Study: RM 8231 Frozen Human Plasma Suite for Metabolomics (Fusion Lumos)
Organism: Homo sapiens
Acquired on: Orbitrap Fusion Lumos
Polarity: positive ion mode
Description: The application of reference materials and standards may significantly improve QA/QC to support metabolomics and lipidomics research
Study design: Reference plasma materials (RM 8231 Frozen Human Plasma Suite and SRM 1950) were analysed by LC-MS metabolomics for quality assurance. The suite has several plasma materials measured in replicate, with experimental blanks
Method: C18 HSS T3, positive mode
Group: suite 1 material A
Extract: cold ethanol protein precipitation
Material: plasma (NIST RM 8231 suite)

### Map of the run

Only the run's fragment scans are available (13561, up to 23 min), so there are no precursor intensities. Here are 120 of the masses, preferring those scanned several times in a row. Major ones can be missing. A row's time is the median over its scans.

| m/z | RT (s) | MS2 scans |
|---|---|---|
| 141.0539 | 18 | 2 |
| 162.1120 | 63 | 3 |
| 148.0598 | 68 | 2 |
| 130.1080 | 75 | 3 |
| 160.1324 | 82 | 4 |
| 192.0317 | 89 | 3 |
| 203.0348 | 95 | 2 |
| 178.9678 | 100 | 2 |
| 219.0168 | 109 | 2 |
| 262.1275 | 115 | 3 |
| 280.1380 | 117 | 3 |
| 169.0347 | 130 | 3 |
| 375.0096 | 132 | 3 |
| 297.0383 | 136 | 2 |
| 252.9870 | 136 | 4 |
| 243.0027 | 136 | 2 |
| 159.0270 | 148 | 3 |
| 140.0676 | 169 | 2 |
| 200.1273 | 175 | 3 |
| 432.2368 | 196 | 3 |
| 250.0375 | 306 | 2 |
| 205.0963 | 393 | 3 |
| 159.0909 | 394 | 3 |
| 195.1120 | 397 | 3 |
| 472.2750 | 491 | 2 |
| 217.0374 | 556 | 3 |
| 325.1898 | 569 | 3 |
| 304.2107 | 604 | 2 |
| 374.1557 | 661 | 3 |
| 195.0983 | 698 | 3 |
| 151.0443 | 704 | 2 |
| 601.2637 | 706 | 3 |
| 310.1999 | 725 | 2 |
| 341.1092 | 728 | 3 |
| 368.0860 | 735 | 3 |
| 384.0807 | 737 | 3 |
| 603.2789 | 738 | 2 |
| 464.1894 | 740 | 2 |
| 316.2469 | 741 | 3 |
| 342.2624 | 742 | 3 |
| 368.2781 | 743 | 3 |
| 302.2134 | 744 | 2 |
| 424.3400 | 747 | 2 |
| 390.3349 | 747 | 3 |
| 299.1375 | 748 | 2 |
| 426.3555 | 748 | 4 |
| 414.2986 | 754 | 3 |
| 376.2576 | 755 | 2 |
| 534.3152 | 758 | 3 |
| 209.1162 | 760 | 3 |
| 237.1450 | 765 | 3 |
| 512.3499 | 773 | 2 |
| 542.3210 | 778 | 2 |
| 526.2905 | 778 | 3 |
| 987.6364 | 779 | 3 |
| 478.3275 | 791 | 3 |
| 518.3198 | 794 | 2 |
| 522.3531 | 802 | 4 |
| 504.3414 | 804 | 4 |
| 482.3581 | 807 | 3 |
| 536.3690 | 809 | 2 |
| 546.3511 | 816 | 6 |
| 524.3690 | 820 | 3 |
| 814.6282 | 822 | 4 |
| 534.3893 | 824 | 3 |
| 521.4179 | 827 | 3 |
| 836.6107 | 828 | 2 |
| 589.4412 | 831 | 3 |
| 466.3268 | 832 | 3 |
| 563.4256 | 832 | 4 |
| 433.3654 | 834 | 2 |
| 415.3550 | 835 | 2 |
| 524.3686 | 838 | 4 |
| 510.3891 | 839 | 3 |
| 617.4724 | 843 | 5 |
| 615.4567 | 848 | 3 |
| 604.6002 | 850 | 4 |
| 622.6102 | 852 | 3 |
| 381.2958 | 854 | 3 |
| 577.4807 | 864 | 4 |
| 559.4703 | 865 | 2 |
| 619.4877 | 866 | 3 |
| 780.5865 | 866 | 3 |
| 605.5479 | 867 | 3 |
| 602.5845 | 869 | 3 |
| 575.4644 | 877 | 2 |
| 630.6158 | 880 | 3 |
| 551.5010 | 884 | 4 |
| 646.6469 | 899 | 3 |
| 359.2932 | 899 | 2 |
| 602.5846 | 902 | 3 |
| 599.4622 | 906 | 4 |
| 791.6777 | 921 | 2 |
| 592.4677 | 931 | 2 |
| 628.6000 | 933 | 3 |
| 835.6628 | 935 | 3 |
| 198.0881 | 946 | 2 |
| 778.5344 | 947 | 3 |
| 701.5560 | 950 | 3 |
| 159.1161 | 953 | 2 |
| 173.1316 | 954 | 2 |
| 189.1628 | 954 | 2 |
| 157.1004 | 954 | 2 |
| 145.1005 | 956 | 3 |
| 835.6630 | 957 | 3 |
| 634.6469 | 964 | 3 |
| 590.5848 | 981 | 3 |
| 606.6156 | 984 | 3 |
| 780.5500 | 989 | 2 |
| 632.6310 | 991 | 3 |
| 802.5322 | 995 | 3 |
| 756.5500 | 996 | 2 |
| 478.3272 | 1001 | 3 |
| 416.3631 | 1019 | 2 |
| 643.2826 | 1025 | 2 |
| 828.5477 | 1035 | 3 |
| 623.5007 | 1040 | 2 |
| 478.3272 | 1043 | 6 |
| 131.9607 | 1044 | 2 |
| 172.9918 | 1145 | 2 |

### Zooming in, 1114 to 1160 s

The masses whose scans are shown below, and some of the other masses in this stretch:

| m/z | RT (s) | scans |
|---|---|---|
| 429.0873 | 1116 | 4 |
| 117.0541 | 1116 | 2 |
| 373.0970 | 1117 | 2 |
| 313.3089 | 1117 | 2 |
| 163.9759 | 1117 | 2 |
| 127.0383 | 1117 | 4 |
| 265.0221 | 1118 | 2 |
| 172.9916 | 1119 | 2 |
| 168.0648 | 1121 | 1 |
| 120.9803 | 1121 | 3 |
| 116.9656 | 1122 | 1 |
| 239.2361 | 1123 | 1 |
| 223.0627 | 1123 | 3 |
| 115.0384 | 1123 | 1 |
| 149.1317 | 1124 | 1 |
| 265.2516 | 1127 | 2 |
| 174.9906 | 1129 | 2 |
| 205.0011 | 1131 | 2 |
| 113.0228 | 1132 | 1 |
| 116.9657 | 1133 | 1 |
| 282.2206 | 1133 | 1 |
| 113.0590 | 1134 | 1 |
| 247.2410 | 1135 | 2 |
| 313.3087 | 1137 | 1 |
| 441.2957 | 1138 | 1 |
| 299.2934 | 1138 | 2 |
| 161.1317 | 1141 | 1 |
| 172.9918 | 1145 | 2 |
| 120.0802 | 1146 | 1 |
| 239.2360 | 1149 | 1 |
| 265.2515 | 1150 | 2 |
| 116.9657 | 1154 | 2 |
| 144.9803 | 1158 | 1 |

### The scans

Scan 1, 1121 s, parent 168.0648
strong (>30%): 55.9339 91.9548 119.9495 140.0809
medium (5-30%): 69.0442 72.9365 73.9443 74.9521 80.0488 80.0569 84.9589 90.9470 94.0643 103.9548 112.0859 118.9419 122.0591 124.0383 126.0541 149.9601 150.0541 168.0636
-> Tentative composition C8H10NO3+. Much of the strong signal is not assigned to this ion.

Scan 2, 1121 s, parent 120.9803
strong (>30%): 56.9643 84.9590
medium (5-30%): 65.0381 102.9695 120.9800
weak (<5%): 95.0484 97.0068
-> Likely calcium adduct ion: CaCH5O4+. Estimated probability 0.56.

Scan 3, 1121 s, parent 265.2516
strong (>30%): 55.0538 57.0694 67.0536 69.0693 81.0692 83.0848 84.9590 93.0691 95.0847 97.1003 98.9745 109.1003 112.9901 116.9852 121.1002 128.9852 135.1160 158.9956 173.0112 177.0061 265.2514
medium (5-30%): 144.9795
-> Ion formula C18H33O+; adduct and structure open. Estimated probability 0.96.
Fragment ions: 55.0538 = C4H7+ | 57.0694 = C4H9+ | 67.0536 = C5H7+ | 69.0693 = C5H9+ | 81.0692 = C6H9+ | 83.0848 = C6H11+ | 93.0691 = C7H9+ | 95.0847 = C7H11+ | 97.1003 = C7H13+ | 109.1003 = C8H13+ | 121.1002 = C9H13+ | 135.1160 = C10H15+ | 265.2514 = C18H33O+ precursor

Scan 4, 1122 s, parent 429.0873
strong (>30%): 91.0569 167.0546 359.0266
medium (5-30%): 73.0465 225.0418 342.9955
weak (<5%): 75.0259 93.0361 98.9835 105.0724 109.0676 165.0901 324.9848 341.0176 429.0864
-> Likely siloxane background ion. Estimated probability 0.95.

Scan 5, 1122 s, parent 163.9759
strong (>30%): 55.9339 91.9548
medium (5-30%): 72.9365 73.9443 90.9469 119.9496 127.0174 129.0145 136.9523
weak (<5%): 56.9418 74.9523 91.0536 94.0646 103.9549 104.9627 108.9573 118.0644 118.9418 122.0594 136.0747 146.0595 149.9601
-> Likely inorganic or metal-containing ion. Estimated probability 0.80.

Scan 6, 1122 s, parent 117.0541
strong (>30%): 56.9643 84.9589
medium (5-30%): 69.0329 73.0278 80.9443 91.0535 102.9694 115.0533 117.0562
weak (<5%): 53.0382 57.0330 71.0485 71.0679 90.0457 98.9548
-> Tentative composition C5H9O3+. The call may need more than this one scan. Much of the strong signal is not assigned to this ion.

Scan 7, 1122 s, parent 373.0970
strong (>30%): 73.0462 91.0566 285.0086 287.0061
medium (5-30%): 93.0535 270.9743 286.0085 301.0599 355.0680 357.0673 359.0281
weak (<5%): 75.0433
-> Likely siloxane background ion. Estimated probability 0.95.

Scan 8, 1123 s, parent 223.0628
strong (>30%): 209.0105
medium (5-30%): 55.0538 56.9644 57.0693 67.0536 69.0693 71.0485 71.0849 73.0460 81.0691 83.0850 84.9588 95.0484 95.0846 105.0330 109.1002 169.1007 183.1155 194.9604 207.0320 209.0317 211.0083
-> Small ions: 95.0846 C7H11+, 95.0484 C6H7O+, 83.0850 C6H11+, 81.0691 C6H9+, 71.0849 C5H11+, 71.0485 C4H7O+, 69.0693 C5H9+, 67.0536 C5H7+, 57.0693 C4H9+, 55.0538 C4H7+.

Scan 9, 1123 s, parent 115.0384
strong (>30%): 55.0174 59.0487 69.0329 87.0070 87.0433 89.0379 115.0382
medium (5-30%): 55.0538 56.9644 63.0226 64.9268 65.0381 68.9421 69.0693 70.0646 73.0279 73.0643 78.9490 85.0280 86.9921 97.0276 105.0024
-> Mass differences fit CO to 87.0433, C2H4 to 87.0070, CH2O2 to 69.0329, C2H4O2 to 55.0174. Small ions: 97.0276 C5H5O2+, 87.0433 C4H7O2+, 87.0070 C3H3O3+, 85.0280 C4H5O2+, 73.0279 C3H5O2+, 69.0329 C4H5O+, 65.0381 C5H5+, 63.0226 C5H3+, 59.0487 C3H7O+, 55.0538 C4H7+, 55.0174 C3H3O+.

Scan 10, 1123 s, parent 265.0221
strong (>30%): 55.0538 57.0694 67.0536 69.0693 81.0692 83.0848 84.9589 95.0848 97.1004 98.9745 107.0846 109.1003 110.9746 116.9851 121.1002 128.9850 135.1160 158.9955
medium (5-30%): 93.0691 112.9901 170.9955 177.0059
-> Mass differences fit C6H12O6 to 84.9589. Small ions: 57.0694 C4H9+, 55.0538 C4H7+.

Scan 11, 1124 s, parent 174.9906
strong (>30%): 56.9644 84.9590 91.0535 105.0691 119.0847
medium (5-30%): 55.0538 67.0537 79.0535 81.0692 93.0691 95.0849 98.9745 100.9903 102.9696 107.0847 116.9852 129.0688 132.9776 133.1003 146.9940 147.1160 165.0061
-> Mass differences fit C2H2O3 to 100.9903.

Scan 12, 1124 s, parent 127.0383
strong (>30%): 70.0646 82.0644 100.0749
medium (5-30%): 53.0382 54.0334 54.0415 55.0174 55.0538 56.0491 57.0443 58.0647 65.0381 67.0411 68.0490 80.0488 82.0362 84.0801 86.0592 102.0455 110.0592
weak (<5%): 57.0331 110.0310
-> Mass differences fit C2H2O3 to 53.0382. Small ions: 65.0381 C5H5+, 57.0443 C2H5N2+, 55.0538 C4H7+, 55.0174 C3H3O+, 54.0334 C3H4N+, 53.0382 C4H5+.

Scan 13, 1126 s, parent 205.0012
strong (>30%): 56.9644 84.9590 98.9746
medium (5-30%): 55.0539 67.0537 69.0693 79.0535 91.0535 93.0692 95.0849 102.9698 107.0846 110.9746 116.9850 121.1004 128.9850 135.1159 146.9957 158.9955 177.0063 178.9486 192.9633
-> Likely calcium adduct ion: CaC5H9O6+. Estimated probability 0.67.

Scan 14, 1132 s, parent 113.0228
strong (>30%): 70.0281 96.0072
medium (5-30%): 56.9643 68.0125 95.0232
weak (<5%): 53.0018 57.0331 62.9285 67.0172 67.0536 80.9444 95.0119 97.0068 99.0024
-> Tentative composition C5H5O3+. Much of the strong signal is not assigned to this ion.

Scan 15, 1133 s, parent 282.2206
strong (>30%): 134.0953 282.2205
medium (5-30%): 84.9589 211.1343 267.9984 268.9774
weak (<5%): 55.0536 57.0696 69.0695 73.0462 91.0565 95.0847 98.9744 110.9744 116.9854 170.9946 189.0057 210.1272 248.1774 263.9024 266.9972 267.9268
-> Ion formula C20H28N+; adduct and structure open.

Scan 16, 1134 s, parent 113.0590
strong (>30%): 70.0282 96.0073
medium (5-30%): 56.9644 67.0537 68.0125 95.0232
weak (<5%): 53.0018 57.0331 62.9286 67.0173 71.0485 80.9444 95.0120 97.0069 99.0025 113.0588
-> Tentative composition C6H9O2+. Much of the strong signal is not assigned to this ion.

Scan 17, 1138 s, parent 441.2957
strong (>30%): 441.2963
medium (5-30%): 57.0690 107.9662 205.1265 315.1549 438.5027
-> Tentative composition C26H42NaO4+.

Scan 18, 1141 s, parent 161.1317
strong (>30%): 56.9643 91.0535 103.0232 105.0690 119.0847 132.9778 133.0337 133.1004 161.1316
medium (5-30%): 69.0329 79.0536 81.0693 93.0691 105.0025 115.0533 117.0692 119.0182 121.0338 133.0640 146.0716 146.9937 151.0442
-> Ion formula C12H17+; adduct and structure open.

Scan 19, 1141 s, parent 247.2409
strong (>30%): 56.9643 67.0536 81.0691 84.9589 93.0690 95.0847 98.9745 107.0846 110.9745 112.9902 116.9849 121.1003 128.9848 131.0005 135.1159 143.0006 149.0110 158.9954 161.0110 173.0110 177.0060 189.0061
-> Tentative composition C18H31+. May be an in-source fragment. Much of the strong signal is not assigned to this ion.

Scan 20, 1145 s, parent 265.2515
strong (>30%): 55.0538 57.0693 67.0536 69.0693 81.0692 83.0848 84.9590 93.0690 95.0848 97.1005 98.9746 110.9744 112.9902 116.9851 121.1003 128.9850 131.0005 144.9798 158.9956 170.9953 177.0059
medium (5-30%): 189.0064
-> Ion formula C18H33O+; adduct and structure open.

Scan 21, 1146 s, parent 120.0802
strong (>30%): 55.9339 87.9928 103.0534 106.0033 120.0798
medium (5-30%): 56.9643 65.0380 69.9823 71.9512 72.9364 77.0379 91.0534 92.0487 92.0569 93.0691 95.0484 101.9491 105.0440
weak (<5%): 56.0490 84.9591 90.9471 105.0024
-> Ion formula C8H10N+; adduct and structure open. Much of the strong signal is not assigned to this ion.

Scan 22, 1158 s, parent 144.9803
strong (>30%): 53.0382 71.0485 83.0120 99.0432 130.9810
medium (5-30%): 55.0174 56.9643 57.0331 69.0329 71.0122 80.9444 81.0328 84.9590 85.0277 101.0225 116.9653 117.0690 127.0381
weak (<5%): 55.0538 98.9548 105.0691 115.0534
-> Mass differences fit C2H4O2 to 84.9590. Small ions: 83.0120 C4H3O2+, 71.0122 C3H3O2+.

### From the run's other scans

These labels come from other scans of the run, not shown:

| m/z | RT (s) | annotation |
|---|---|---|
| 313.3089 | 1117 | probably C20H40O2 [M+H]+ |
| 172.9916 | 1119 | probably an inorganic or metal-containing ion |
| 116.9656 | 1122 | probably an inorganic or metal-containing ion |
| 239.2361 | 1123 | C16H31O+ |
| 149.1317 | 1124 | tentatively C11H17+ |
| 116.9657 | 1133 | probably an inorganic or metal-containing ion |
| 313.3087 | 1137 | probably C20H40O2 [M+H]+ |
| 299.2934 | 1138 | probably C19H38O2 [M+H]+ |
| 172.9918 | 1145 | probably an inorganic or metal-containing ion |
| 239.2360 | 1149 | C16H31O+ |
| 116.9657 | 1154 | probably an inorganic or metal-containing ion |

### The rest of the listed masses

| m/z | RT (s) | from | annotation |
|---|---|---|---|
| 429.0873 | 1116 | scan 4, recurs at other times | probably a siloxane background ion (perhaps background, or a peak's tail) |
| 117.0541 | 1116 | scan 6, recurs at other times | tentatively C5H9O3+ (the spectrum may be mixed) (perhaps background, or a peak's tail) |
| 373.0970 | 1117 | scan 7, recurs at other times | probably a siloxane background ion (perhaps background, or a peak's tail) |
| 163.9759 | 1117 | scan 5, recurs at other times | probably an inorganic or metal-containing ion (perhaps background, or a peak's tail) |
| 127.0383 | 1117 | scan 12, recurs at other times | unlabelled (perhaps background, or a peak's tail) |
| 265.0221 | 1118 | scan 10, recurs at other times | unlabelled (perhaps background, or a peak's tail) |
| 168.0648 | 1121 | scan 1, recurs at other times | tentatively C8H10NO3+ (the spectrum may be mixed) (perhaps background, or a peak's tail) |
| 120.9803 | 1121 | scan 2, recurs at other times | probably a calcium adduct ion (perhaps background, or a peak's tail) |
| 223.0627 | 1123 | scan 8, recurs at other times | unlabelled (perhaps background, or a peak's tail) |
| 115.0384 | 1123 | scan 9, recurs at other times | unlabelled (perhaps background, or a peak's tail) |
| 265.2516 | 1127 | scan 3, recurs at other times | C18H33O+ (perhaps background, or a peak's tail) |
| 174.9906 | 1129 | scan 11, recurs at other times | unlabelled (perhaps background, or a peak's tail) |
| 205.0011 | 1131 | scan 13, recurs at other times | probably a calcium adduct ion (perhaps background, or a peak's tail) |
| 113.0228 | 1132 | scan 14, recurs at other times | tentatively C5H5O3+ (the spectrum may be mixed) (perhaps background, or a peak's tail) |
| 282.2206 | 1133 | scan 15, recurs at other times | probably C20H28N+ (perhaps background, or a peak's tail) |
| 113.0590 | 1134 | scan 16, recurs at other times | tentatively C6H9O2+ (the spectrum may be mixed) (perhaps background, or a peak's tail) |
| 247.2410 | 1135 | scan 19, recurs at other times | tentatively C18H31+ (the spectrum may be mixed) (perhaps background, or a peak's tail) |
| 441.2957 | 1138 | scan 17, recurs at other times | tentatively C26H42NaO4+ (perhaps background, or a peak's tail) |
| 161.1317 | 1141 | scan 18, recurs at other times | probably C12H17+ (perhaps background, or a peak's tail) |
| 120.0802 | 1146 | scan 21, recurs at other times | probably C8H10N+ (the spectrum may be mixed) (perhaps background, or a peak's tail) |
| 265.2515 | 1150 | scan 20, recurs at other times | probably C18H33O+ (perhaps background, or a peak's tail) |
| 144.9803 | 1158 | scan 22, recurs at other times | unlabelled (perhaps background, or a peak's tail) |